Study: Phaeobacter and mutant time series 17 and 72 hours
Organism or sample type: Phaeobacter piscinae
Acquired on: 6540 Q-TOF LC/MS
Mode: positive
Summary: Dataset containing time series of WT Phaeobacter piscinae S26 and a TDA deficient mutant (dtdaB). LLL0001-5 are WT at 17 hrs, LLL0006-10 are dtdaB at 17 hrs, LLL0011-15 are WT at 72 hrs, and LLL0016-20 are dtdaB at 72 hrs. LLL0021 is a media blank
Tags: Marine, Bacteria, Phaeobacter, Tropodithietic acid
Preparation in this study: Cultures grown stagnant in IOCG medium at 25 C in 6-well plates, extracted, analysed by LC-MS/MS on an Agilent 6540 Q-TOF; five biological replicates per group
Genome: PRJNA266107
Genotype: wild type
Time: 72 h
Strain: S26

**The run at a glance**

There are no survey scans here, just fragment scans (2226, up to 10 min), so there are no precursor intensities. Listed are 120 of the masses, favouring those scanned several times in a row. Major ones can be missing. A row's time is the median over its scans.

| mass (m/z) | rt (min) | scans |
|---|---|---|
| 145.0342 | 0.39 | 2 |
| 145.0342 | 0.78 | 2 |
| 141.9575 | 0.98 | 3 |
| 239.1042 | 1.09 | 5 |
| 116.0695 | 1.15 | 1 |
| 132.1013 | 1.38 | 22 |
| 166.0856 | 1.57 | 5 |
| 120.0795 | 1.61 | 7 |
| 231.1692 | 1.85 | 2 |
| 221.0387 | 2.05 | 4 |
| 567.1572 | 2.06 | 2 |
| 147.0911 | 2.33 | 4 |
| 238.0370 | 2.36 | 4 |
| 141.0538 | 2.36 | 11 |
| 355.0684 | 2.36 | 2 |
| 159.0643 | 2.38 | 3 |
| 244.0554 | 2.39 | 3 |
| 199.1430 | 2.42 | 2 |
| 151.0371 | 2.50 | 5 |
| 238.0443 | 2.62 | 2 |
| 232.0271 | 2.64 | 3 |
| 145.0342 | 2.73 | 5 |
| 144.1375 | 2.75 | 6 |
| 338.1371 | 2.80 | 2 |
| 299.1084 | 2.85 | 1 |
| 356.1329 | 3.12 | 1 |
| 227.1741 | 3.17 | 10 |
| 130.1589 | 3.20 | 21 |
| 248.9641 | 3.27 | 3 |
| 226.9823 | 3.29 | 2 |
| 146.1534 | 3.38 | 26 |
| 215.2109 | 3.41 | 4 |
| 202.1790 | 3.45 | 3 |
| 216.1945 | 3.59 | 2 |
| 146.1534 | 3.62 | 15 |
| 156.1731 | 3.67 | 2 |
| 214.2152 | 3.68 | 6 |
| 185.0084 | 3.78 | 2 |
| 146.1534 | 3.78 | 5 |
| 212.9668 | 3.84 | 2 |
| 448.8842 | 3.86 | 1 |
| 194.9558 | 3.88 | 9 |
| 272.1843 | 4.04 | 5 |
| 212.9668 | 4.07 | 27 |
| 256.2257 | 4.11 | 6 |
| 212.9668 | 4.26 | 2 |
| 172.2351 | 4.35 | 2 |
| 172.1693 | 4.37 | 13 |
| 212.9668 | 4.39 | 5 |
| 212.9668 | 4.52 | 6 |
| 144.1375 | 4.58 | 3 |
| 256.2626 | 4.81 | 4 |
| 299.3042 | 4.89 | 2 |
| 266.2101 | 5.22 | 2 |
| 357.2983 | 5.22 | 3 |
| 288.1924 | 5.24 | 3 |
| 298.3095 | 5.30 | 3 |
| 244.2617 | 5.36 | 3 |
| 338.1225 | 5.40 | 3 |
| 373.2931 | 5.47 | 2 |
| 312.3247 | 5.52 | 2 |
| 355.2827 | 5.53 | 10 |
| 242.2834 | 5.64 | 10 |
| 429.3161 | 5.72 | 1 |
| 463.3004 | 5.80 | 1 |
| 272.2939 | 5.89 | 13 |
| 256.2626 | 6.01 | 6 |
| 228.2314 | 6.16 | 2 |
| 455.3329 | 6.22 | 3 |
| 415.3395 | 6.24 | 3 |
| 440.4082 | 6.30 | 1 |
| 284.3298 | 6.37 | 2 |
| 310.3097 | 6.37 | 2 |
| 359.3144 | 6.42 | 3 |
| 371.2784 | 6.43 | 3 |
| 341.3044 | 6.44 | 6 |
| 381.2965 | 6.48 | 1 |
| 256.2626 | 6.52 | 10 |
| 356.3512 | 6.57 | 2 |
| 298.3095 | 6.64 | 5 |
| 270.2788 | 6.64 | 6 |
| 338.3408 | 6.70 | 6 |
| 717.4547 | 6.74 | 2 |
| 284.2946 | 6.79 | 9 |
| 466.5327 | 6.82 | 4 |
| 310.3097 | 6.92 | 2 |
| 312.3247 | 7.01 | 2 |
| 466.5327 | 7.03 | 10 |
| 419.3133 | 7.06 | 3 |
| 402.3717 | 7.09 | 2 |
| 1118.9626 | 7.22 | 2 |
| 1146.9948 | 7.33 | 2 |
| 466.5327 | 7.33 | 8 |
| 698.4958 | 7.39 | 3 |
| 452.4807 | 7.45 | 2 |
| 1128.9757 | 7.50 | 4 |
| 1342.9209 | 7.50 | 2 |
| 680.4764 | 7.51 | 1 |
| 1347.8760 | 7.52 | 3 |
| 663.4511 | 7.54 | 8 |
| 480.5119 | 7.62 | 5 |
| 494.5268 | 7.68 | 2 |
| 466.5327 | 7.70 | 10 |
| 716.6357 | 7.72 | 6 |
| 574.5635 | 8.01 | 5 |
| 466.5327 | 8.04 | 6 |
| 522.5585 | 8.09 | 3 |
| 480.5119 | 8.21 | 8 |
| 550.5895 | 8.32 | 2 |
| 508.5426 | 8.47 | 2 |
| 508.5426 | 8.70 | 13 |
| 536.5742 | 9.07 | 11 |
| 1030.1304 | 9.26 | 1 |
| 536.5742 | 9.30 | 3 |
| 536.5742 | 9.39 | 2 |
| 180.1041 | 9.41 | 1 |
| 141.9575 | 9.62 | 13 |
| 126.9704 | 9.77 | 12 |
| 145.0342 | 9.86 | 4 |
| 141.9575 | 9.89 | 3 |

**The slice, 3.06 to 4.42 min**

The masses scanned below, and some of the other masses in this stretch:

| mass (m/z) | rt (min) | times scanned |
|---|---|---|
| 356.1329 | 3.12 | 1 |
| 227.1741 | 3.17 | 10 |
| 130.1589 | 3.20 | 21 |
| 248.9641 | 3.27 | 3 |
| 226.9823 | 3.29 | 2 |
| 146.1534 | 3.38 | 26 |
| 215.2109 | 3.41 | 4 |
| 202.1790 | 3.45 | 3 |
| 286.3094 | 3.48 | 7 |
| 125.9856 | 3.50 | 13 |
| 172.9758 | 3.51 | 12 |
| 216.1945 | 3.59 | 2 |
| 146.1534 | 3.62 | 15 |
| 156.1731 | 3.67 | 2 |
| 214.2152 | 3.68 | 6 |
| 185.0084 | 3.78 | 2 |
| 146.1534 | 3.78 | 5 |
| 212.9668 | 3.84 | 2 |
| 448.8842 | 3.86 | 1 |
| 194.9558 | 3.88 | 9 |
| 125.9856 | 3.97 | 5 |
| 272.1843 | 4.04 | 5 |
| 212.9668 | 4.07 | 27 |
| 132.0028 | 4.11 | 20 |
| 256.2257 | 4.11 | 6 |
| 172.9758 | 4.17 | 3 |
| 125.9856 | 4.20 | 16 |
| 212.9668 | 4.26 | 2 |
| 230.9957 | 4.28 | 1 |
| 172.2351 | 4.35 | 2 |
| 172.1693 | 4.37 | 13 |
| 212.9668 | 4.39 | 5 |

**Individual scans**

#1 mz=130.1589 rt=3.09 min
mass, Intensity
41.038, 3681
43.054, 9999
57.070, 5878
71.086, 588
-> The ion is C8H20N+. Confidence 1.00. Likely class: Organonitrogen compounds.
Annotated peaks:
- m/z 41.038 C3H5+
- m/z 43.054 C3H7+ loss of C5H13N
- m/z 57.070 C4H9+ loss of C4H11N
- m/z 71.086 C5H11+ loss of C3H9N

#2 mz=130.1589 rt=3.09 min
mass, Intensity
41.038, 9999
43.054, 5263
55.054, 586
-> The ion is C8H20N+. Confidence 1.00. Likely class: Organonitrogen compounds.
Annotated peaks:
- m/z 41.038 C3H5+
- m/z 43.054 C3H7+ loss of C5H13N
- m/z 55.054 C4H7+

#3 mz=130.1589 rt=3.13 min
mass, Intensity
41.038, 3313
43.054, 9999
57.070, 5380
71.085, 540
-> The ion is C8H20N+. Confidence 1.00. Likely class: Organonitrogen compounds.
Annotated peaks:
- m/z 41.038 C3H5+
- m/z 43.054 C3H7+ loss of C5H13N
- m/z 57.070 C4H9+ loss of C4H11N
- m/z 71.085 C5H11+ loss of C3H9N

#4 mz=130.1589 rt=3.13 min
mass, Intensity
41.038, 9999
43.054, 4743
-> The ion is C8H20N+. Confidence 1.00. Likely class: Organonitrogen compounds.
Annotated peaks:
- m/z 41.038 C3H5+
- m/z 43.054 C3H7+ loss of C5H13N

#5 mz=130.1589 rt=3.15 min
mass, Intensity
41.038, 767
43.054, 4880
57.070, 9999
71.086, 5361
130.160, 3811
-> The ion is C8H20N+. Confidence 1.00. Likely class: Organonitrogen compounds.
Annotated peaks:
- m/z 41.038 C3H5+
- m/z 43.054 C3H7+ loss of C5H13N
- m/z 57.070 C4H9+ loss of C4H11N
- m/z 71.086 C5H11+ loss of C3H9N
- m/z 130.160 C8H20N+ precursor

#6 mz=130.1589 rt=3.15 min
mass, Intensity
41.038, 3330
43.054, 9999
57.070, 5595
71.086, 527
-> The ion is C8H20N+. Confidence 1.00. Likely class: Organonitrogen compounds.
Annotated peaks:
- m/z 41.038 C3H5+
- m/z 43.054 C3H7+ loss of C5H13N
- m/z 57.070 C4H9+ loss of C4H11N
- m/z 71.086 C5H11+ loss of C3H9N

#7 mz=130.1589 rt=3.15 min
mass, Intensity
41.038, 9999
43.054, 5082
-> The ion is C8H20N+. Confidence 1.00. Likely class: Organonitrogen compounds.
Annotated peaks:
- m/z 41.038 C3H5+
- m/z 43.054 C3H7+ loss of C5H13N

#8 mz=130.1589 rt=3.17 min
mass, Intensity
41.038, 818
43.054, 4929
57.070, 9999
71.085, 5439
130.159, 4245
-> The ion is C8H20N+. Confidence 1.00. Likely class: Organonitrogen compounds.
Annotated peaks:
- m/z 41.038 C3H5+
- m/z 43.054 C3H7+ loss of C5H13N
- m/z 57.070 C4H9+ loss of C4H11N
- m/z 71.085 C5H11+ loss of C3H9N
- m/z 130.159 C8H20N+ precursor

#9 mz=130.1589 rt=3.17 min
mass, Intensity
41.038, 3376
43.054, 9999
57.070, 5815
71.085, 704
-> The ion is C8H20N+. Confidence 1.00. Likely class: Organonitrogen compounds.
Annotated peaks:
- m/z 41.038 C3H5+
- m/z 43.054 C3H7+ loss of C5H13N
- m/z 57.070 C4H9+ loss of C4H11N
- m/z 71.085 C5H11+ loss of C3H9N

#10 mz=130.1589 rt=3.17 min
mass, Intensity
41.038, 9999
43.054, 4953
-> The ion is C8H20N+. Confidence 1.00. Likely class: Organonitrogen compounds.
Annotated peaks:
- m/z 41.038 C3H5+
- m/z 43.054 C3H7+ loss of C5H13N

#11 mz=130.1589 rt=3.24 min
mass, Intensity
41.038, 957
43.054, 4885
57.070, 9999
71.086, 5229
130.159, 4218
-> The ion is C8H20N+. Confidence 1.00. Likely class: Organonitrogen compounds.
Annotated peaks:
- m/z 41.038 C3H5+
- m/z 43.054 C3H7+ loss of C5H13N
- m/z 57.070 C4H9+ loss of C4H11N
- m/z 71.086 C5H11+ loss of C3H9N
- m/z 130.159 C8H20N+ precursor

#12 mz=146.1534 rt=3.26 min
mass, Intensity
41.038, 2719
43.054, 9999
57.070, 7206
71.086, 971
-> The ion is C8H20NO+. Confidence 1.00. Likely class: Organonitrogen compounds.
Annotated peaks:
- m/z 41.038 C3H5+
- m/z 43.054 C3H7+
- m/z 57.070 C4H9+ loss of C4H11NO
- m/z 71.086 C5H11+ loss of C3H9NO

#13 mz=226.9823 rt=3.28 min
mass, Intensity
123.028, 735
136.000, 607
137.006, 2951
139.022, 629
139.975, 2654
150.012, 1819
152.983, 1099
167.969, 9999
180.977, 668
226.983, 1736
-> C9H7O3S2+; most likely C9H6O3S2 as [M+H]+. No structure assigned. Confidence 0.72.
Annotated peaks:
- m/z 137.006 C7H5OS+ loss of C2H2O2S
- m/z 139.022 C7H7OS+ loss of C2O2S
- m/z 139.975 C6H4S2+•
- m/z 152.983 C7H5S2+ loss of C2H2O3
- m/z 167.969 C7H4OS2+•
- m/z 180.977 C8H5OS2+ loss of CH2O2
- m/z 226.983 C9H7O3S2+ precursor
Candidates for C9H6O3S2 [M+H]+, with the chance of each:
- methyl 2-formylthieno[2,3-b]thiophene-5-carboxylate, COC(=O)c1cc2cc(C=O)sc2s1: 14%
- 2-acetylthieno[2,3-b]thiophene-5-carboxylic acid, CC(=O)c1cc2cc(C(=O)O)sc2s1: 4%
- methyl 2-formylthieno[3,2-b]thiophene-5-carboxylate, COC(=O)c1cc2sc(C=O)cc2s1: 3%
- methyl 2-oxo-1,3-benzodithiole-5-carboxylate, COC(=O)c1ccc2sc(=O)sc2c1: 3%
- other: 76%

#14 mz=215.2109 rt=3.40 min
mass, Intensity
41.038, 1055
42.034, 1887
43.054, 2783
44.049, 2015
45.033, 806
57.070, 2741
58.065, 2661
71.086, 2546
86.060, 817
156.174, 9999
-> C12H27N2O+; most likely C12H26N2O as [M+H]+. No structure assigned. Confidence 0.97.
Annotated peaks:
- m/z 41.038 C3H5+
- m/z 42.034 C2H4N+
- m/z 43.054 C3H7+
- m/z 44.049 C2H6N+
- m/z 45.033 C2H5O+
- m/z 57.070 C4H9+
- m/z 58.065 C3H8N+
- m/z 71.086 C5H11+
- m/z 86.060 C4H8NO+
- m/z 156.174 C10H22N+ loss of C2H5NO
Candidates for C12H26N2O [M+H]+, with the chance of each:
- 3-(octylamino)butanamide, CCCCCCCCNC(C)CC(N)=O: 45%
- N-methyl-2-(octylamino)propanamide, CCCCCCCCNC(C)C(=O)NC: 5%
- other: 50%

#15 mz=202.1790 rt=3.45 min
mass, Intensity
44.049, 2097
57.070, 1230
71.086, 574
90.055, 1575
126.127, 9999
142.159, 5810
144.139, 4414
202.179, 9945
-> The ion is C11H24NO2+. Confidence 0.99.
Annotated peaks:
- m/z 44.049 C2H6N+
- m/z 57.070 C4H9+
- m/z 71.086 C5H11+
- m/z 90.055 C3H8NO2+
- m/z 126.127 C8H16N+ loss of C3H8O2
- m/z 142.159 C9H20N+ loss of C2H4O2
- m/z 144.139 C8H18NO+ loss of C3H6O
- m/z 202.179 C11H24NO2+ precursor

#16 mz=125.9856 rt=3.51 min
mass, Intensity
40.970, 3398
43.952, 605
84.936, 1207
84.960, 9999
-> Likely inorganic or metal-containing ion. Confidence 0.80.

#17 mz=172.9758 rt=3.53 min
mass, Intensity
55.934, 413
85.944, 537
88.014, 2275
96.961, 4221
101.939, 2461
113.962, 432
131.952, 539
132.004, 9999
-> Likely inorganic or metal-containing ion. Confidence 0.80.

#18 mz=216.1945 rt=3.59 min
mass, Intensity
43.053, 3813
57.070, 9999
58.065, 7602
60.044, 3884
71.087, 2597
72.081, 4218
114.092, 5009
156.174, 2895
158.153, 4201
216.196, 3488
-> C12H26NO2+; most likely C12H25NO2 as [M+H]+. No structure assigned. Confidence 0.94.
Annotated peaks:
- m/z 43.053 C3H7+
- m/z 57.070 C4H9+
- m/z 58.065 C3H8N+
- m/z 60.044 C2H6NO+
- m/z 71.087 C5H11+
- m/z 72.081 C4H10N+
- m/z 156.174 C10H22N+ loss of C2H4O2
- m/z 158.153 C9H20NO+ loss of C3H6O
- m/z 216.196 C12H26NO2+ precursor

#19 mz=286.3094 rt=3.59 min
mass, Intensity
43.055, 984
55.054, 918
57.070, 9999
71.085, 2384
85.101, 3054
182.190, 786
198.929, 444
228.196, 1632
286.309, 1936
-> The ion is C18H40NO+. Confidence 1.00.
Annotated peaks:
- m/z 43.055 C3H7+
- m/z 55.054 C4H7+
- m/z 57.070 C4H9+
- m/z 71.085 C5H11+
- m/z 85.101 C6H13+
- m/z 286.309 C18H40NO+ precursor

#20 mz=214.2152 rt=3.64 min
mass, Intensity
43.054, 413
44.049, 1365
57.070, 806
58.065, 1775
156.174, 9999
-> [M+H]+ of C13H27NO, probably 4-(octylamino)pentan-2-one, CCCCCCCCNC(C)CC(C)=O. Confidence 0.77. Likely class: Organooxygen compounds.
Annotated peaks:
- m/z 43.054 C3H7+
- m/z 44.049 C2H6N+
- m/z 57.070 C4H9+
- m/z 58.065 C3H8N+
- m/z 156.174 C10H22N+ loss of C3H6O
Candidates for C13H27NO [M+H]+, with the chance of each:
- 4-(octylamino)pentan-2-one, CCCCCCCCNC(C)CC(C)=O: 77%
- other: 23%

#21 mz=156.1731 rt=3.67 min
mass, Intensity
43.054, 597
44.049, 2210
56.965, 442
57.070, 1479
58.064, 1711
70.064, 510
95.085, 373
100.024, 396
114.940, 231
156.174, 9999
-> The ion is C10H22N+. Possibly formed in the source. Confidence 0.93.
Annotated peaks:
- m/z 43.054 C3H7+
- m/z 44.049 C2H6N+
- m/z 57.070 C4H9+ loss of C6H13N
- m/z 70.064 C4H8N+ loss of C6H14
- m/z 156.174 C10H22N+ precursor

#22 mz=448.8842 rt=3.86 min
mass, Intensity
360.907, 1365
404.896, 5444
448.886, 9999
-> Precursor loses CO2 to 404.896. Formula candidates: C9H6O15PS2+ 0.12.

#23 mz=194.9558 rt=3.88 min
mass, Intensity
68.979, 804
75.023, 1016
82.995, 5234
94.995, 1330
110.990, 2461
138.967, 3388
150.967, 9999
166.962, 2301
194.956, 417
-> [M+H-H2O]+ of C8H4O3S2, probably Tropodithietic Acid, O=C(O)c1c(=O)cccc2ssc12. Confidence 0.78.
Annotated peaks:
- m/z 94.995 C5H3S+ loss of C3O2S
- m/z 194.956 C8H3O2S2+ precursor
Candidates for C8H4O3S2 [M+H-H2O]+, with the chance of each:
- Tropodithietic Acid, O=C(O)c1c(=O)cccc2ssc12: 78%
- other: 22%

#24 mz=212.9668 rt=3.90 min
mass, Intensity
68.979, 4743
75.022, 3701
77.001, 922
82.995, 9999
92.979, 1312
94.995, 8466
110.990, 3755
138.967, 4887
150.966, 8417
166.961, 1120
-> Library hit: Tropodithietic Acid; C8H4O3S2; [M+H]+; c1(=O)cccc2ssc2c1C(=O)O. (Hydrocarbon derivatives > Tropones).
Annotated peaks:
- m/z 68.979 C3HS+
- m/z 82.995 C4H3S+
- m/z 94.995 C5H3S+
- m/z 110.990 C5H3OS+

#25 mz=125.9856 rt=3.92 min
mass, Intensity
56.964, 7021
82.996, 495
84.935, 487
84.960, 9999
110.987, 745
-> Likely inorganic or metal-containing ion. Confidence 0.80.

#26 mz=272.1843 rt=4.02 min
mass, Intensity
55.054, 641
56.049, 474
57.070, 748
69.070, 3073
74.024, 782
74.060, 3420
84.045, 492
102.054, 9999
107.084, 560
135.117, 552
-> 3-hydroxy-C10-homoserine lactone, C14H25NO4, [M+H]+, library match (level 2). SMILES C1(NC(=O)CC(O)CCCCCCC)CCOC1=O. Class: Organic acids and derivatives / Carboxylic acids and derivatives.
Annotated peaks:
- m/z 55.054 C4H7+
- m/z 56.049 C3H6N+
- m/z 57.070 C4H9+
- m/z 69.070 C5H9+
- m/z 74.024 C2H4NO2+
- m/z 74.060 C3H8NO+
- m/z 84.045 C4H6NO+
- m/z 102.054 C4H8NO2+
- m/z 107.084 C8H11+
- m/z 135.117 C10H15+

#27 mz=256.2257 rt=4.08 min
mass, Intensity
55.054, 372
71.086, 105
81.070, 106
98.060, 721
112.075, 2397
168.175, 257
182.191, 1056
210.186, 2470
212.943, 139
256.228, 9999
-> C15H30NO2+; most likely C15H29NO2 as [M+H]+. No structure assigned. Confidence 0.99.
Annotated peaks:
- m/z 55.054 C4H7+
- m/z 71.086 C5H11+
- m/z 81.070 C6H9+
- m/z 98.060 C5H8NO+
- m/z 112.075 C6H10NO+
- m/z 168.175 C11H22N+ loss of C4H8O2
- m/z 182.191 C12H24N+ loss of C3H6O2
- m/z 210.186 C13H24NO+ loss of C2H6O
- m/z 256.228 C15H30NO2+ precursor
Candidates for C15H29NO2 [M+H]+, with the chance of each:
- CCCCCCCCNC(=CC(=O)OCC)CC (in silico): 7%
- CCCCCCCCNC(C)=C(C)C(=O)OCC (in silico): 3%
- other: 90%

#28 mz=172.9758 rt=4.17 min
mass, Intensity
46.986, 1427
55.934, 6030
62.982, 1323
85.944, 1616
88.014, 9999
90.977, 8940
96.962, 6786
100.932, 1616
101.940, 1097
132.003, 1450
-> Likely inorganic or metal-containing ion. Confidence 0.80.

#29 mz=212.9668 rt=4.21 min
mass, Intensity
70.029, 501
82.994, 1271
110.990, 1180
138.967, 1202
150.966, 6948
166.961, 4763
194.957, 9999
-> [M+H]+ of C8H4O3S2; best candidate, uncertain: Tropodithietic Acid, O=C(O)c1c(=O)cccc2ssc12. Confidence 0.62. Likely class: Tropones.
Annotated peaks:
- m/z 82.994 C4H3S+
- m/z 110.990 C5H3OS+
Candidates for C8H4O3S2 [M+H]+, with the chance of each:
- Tropodithietic Acid, O=C(O)c1c(=O)cccc2ssc12: 62%
- Thiotropocin, O=c1osc2c(=S)cccc(O)c12: 3%
- O=C(O)c1csc2sccc2c1=O (in silico): 3%
- other: 32%

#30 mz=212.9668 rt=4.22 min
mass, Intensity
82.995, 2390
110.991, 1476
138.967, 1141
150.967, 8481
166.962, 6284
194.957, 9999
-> [M+H]+ of C8H4O3S2; best candidate, uncertain: Tropodithietic Acid, O=C(O)c1c(=O)cccc2ssc12. Confidence 0.62. Likely class: Tropones.
Annotated peaks:
- m/z 82.995 C4H3S+
- m/z 110.991 C5H3OS+
Candidates for C8H4O3S2 [M+H]+, with the chance of each:
- Tropodithietic Acid, O=C(O)c1c(=O)cccc2ssc12: 62%
- Thiotropocin, O=c1osc2c(=S)cccc(O)c12: 3%
- O=C(O)c1csc2sccc2c1=O (in silico): 3%
- other: 32%

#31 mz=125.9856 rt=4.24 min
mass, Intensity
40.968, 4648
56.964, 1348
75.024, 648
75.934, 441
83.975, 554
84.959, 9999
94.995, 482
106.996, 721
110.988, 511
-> Likely inorganic or metal-containing ion. Confidence 0.80.

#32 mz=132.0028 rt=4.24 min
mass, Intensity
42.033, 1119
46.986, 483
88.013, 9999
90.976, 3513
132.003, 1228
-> Likely inorganic or metal-containing ion. This scan alone may not settle the call. Confidence 0.78.

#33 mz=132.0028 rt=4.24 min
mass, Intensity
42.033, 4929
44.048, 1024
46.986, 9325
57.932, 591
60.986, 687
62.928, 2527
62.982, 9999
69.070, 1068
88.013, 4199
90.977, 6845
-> Likely inorganic or metal-containing ion. Confidence 0.80.

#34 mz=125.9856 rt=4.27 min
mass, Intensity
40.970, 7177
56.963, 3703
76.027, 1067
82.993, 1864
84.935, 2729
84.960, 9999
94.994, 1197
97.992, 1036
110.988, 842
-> Likely inorganic or metal-containing ion. Confidence 0.80.

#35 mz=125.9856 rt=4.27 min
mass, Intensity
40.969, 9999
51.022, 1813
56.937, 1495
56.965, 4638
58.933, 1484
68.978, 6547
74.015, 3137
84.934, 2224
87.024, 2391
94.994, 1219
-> Likely inorganic or metal-containing ion. This scan alone may not settle the call. Confidence 0.68.

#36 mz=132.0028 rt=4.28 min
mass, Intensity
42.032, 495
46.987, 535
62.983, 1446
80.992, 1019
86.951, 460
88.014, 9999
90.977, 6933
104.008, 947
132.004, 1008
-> Likely inorganic or metal-containing ion. This scan alone may not settle the call. Confidence 0.78.

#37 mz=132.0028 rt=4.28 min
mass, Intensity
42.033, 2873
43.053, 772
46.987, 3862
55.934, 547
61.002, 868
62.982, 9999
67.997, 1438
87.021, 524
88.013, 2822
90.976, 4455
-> Likely inorganic or metal-containing ion. Confidence 0.80.

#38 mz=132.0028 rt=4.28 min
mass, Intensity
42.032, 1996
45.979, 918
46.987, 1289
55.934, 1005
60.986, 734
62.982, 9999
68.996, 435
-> Likely inorganic or metal-containing ion. Confidence 0.80.

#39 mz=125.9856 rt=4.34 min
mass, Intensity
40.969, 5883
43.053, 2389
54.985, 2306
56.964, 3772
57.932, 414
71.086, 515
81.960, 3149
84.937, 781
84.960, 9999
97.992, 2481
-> Likely inorganic or metal-containing ion. Confidence 0.80.

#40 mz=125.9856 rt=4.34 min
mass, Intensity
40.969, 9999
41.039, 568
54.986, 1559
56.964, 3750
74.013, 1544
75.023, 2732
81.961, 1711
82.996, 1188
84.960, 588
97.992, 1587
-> Likely inorganic or metal-containing ion. This scan alone may not settle the call. Confidence 0.66.

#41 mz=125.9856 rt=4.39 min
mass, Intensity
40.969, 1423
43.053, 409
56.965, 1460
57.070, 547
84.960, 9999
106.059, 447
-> Likely inorganic or metal-containing ion. Confidence 0.80.

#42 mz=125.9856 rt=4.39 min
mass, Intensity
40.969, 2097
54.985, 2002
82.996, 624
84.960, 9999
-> Likely inorganic or metal-containing ion. This scan alone may not settle the call. Confidence 0.77.

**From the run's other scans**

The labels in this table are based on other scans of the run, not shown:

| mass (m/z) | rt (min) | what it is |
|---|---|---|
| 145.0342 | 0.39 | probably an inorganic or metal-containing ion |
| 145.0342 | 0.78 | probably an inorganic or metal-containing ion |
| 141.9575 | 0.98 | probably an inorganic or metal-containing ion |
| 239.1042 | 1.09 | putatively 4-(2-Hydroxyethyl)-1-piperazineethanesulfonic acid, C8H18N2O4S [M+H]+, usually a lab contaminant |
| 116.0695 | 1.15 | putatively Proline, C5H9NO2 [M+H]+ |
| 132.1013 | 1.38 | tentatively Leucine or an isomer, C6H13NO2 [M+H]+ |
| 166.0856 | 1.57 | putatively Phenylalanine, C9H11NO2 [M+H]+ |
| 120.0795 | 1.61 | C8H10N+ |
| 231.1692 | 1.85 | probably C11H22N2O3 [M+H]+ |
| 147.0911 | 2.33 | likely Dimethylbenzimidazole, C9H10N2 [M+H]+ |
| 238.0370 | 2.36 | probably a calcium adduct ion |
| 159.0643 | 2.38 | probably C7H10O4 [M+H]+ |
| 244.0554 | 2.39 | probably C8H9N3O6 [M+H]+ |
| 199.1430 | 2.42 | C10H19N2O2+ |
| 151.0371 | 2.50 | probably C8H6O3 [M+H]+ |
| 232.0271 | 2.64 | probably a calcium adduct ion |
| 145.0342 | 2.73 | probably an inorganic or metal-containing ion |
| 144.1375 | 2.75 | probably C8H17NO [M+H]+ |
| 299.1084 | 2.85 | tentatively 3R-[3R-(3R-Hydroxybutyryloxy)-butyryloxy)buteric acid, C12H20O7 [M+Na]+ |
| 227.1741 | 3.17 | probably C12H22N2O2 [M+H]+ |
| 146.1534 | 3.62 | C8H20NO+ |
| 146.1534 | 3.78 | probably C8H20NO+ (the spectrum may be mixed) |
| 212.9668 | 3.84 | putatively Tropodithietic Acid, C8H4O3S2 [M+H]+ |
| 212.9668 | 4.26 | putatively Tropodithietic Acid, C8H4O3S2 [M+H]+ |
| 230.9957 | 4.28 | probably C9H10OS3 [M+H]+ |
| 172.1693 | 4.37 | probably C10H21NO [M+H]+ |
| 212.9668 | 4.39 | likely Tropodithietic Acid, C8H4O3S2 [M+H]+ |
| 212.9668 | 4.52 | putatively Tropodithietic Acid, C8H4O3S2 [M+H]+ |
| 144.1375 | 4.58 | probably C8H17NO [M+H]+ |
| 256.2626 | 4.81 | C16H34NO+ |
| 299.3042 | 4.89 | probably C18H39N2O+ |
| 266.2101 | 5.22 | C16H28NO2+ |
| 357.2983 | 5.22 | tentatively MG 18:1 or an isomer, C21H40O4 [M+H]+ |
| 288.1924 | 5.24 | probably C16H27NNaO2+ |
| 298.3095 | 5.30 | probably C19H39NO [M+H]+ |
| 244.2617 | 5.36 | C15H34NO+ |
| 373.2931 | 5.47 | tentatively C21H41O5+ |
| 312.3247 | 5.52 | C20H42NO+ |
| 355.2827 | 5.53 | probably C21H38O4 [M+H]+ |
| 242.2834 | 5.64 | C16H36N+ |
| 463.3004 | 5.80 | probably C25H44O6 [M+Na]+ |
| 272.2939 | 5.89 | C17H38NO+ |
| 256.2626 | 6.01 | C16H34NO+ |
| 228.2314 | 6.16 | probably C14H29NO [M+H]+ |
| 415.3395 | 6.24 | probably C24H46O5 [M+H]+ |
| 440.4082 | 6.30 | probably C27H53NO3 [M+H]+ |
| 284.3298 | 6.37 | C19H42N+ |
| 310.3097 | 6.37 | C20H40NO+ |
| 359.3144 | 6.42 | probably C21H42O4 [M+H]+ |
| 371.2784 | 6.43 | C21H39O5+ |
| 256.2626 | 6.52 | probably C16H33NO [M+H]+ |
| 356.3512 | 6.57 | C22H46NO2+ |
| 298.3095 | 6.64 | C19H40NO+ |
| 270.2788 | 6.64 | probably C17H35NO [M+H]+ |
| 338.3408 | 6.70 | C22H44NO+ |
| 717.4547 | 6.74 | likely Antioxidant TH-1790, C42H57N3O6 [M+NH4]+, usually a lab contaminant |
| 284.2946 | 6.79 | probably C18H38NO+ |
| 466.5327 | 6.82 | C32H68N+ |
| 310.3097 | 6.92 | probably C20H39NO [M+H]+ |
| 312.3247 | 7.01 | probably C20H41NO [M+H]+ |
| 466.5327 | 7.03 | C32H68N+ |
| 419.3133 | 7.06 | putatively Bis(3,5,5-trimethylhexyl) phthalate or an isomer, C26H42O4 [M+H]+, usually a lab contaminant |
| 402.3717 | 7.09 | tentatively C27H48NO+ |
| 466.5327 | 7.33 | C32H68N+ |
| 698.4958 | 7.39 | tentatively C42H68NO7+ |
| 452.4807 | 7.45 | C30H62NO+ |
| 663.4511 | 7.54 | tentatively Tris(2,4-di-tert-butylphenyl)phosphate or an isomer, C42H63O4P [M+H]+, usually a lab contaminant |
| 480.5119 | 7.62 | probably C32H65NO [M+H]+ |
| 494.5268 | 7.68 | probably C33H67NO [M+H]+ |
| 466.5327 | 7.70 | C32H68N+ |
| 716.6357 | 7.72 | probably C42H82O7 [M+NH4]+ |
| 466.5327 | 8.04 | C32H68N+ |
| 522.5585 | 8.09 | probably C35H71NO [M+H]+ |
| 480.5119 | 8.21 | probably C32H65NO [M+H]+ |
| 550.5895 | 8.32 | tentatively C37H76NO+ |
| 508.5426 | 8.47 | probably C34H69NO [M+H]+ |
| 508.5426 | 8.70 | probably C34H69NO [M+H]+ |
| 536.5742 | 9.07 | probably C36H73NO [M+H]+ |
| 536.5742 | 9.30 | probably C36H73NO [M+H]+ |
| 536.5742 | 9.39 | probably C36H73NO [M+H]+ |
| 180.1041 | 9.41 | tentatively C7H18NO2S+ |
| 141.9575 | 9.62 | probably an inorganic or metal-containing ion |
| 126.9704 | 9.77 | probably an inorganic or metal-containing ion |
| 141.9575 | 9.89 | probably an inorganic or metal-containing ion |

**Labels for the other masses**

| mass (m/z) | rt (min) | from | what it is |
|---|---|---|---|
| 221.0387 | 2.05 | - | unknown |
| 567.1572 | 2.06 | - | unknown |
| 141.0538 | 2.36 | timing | probably [M+H-H2O]+ of the molecule that gives 159.0643 (C7H10O4) |
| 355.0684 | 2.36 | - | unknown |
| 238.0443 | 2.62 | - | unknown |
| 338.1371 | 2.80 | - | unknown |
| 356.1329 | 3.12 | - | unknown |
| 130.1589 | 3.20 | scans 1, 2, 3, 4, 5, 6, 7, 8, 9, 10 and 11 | C8H20N+ |
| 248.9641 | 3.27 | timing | probably [M+Na]+ of the molecule that gives 226.9823 (C9H6O3S2) |
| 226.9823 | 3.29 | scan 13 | probably C9H6O3S2 [M+H]+ |
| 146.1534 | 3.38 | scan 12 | C8H20NO+ |
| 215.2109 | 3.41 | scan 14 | probably C12H26N2O [M+H]+ |
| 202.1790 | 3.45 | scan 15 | C11H24NO2+ |
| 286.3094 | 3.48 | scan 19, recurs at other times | C18H40NO+ (perhaps background, or a peak's tail) |
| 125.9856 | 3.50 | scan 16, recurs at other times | probably an inorganic or metal-containing ion (perhaps background, or a peak's tail) |
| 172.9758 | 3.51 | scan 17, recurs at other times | probably an inorganic or metal-containing ion (perhaps background, or a peak's tail) |
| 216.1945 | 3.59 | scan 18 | probably C12H25NO2 [M+H]+ |
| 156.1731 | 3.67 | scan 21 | probably C10H22N+ |
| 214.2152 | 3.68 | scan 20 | likely 4-(octylamino)pentan-2-one, C13H27NO [M+H]+ |
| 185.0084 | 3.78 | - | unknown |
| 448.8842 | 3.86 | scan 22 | unknown |
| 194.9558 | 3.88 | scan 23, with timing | probably [M+H-H2O]+ of the molecule that gives 212.9668 (putatively Tropodithietic Acid) |
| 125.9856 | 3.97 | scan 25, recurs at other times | probably an inorganic or metal-containing ion (perhaps background, or a peak's tail) |
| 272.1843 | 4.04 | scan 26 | putatively 3-hydroxy-C10-homoserine lactone, C14H25NO4 [M+H]+ |
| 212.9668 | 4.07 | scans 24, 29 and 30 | putatively Tropodithietic Acid, C8H4O3S2 [M+H]+ |
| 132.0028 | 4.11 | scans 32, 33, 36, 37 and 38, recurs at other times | probably an inorganic or metal-containing ion (perhaps background, or a peak's tail) |
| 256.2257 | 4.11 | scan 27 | probably C15H29NO2 [M+H]+ |
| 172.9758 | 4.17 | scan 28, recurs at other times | probably an inorganic or metal-containing ion (perhaps background, or a peak's tail) |
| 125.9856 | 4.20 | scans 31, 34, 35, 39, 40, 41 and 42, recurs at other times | probably an inorganic or metal-containing ion (perhaps background, or a peak's tail) |
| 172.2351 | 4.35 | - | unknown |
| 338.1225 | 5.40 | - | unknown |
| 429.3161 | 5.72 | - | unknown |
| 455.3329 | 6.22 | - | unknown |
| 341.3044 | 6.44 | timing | probably [M+H-H2O]+ of the molecule that gives 359.3144 (C21H42O4) |
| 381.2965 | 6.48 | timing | probably [M+Na]+ of the molecule that gives 359.3144 (C21H42O4) |
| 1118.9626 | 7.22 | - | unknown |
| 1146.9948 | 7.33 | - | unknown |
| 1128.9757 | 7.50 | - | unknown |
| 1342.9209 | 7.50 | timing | probably [2M+NH4]+ of the molecule that gives 663.4511 (tentatively Tris(2,4-di-tert-butylphenyl)phosphate or an isomer), usually a lab contaminant |
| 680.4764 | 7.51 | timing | probably [M+NH4]+ of the molecule that gives 663.4511 (tentatively Tris(2,4-di-tert-butylphenyl)phosphate or an isomer), usually a lab contaminant |
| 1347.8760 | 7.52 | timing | probably [2M+Na]+ of the molecule that gives 663.4511 (tentatively Tris(2,4-di-tert-butylphenyl)phosphate or an isomer), usually a lab contaminant |
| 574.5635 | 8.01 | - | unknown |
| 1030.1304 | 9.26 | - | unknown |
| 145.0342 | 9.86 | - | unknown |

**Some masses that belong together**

- At 2.38 min, 2 masses probably come from one molecule, C7H10O4: 159.0643 [M+H]+ and 141.0538 [M+H-H2O]+.
- At 3.29 min, 2 masses probably come from one molecule, C9H6O3S2: 226.9823 [M+H]+ and 248.9641 [M+Na]+.
- At 3.84 min, 2 masses probably come from one molecule, putatively Tropodithietic Acid (C8H4O3S2): 212.9668 [M+H]+ and 194.9558 [M+H-H2O]+.
- At 6.42 min, 3 masses probably come from one molecule, C21H42O4: 359.3144 [M+H]+, 381.2965 [M+Na]+ and 341.3044 [M+H-H2O]+.
- At 7.54 min, 4 masses probably come from one molecule, tentatively Tris(2,4-di-tert-butylphenyl)phosphate or an isomer (C42H63O4P), usually a lab contaminant: 663.4511 [M+H]+, 680.4764 [M+NH4]+, 1347.8760 [2M+Na]+ and 1342.9209 [2M+NH4]+.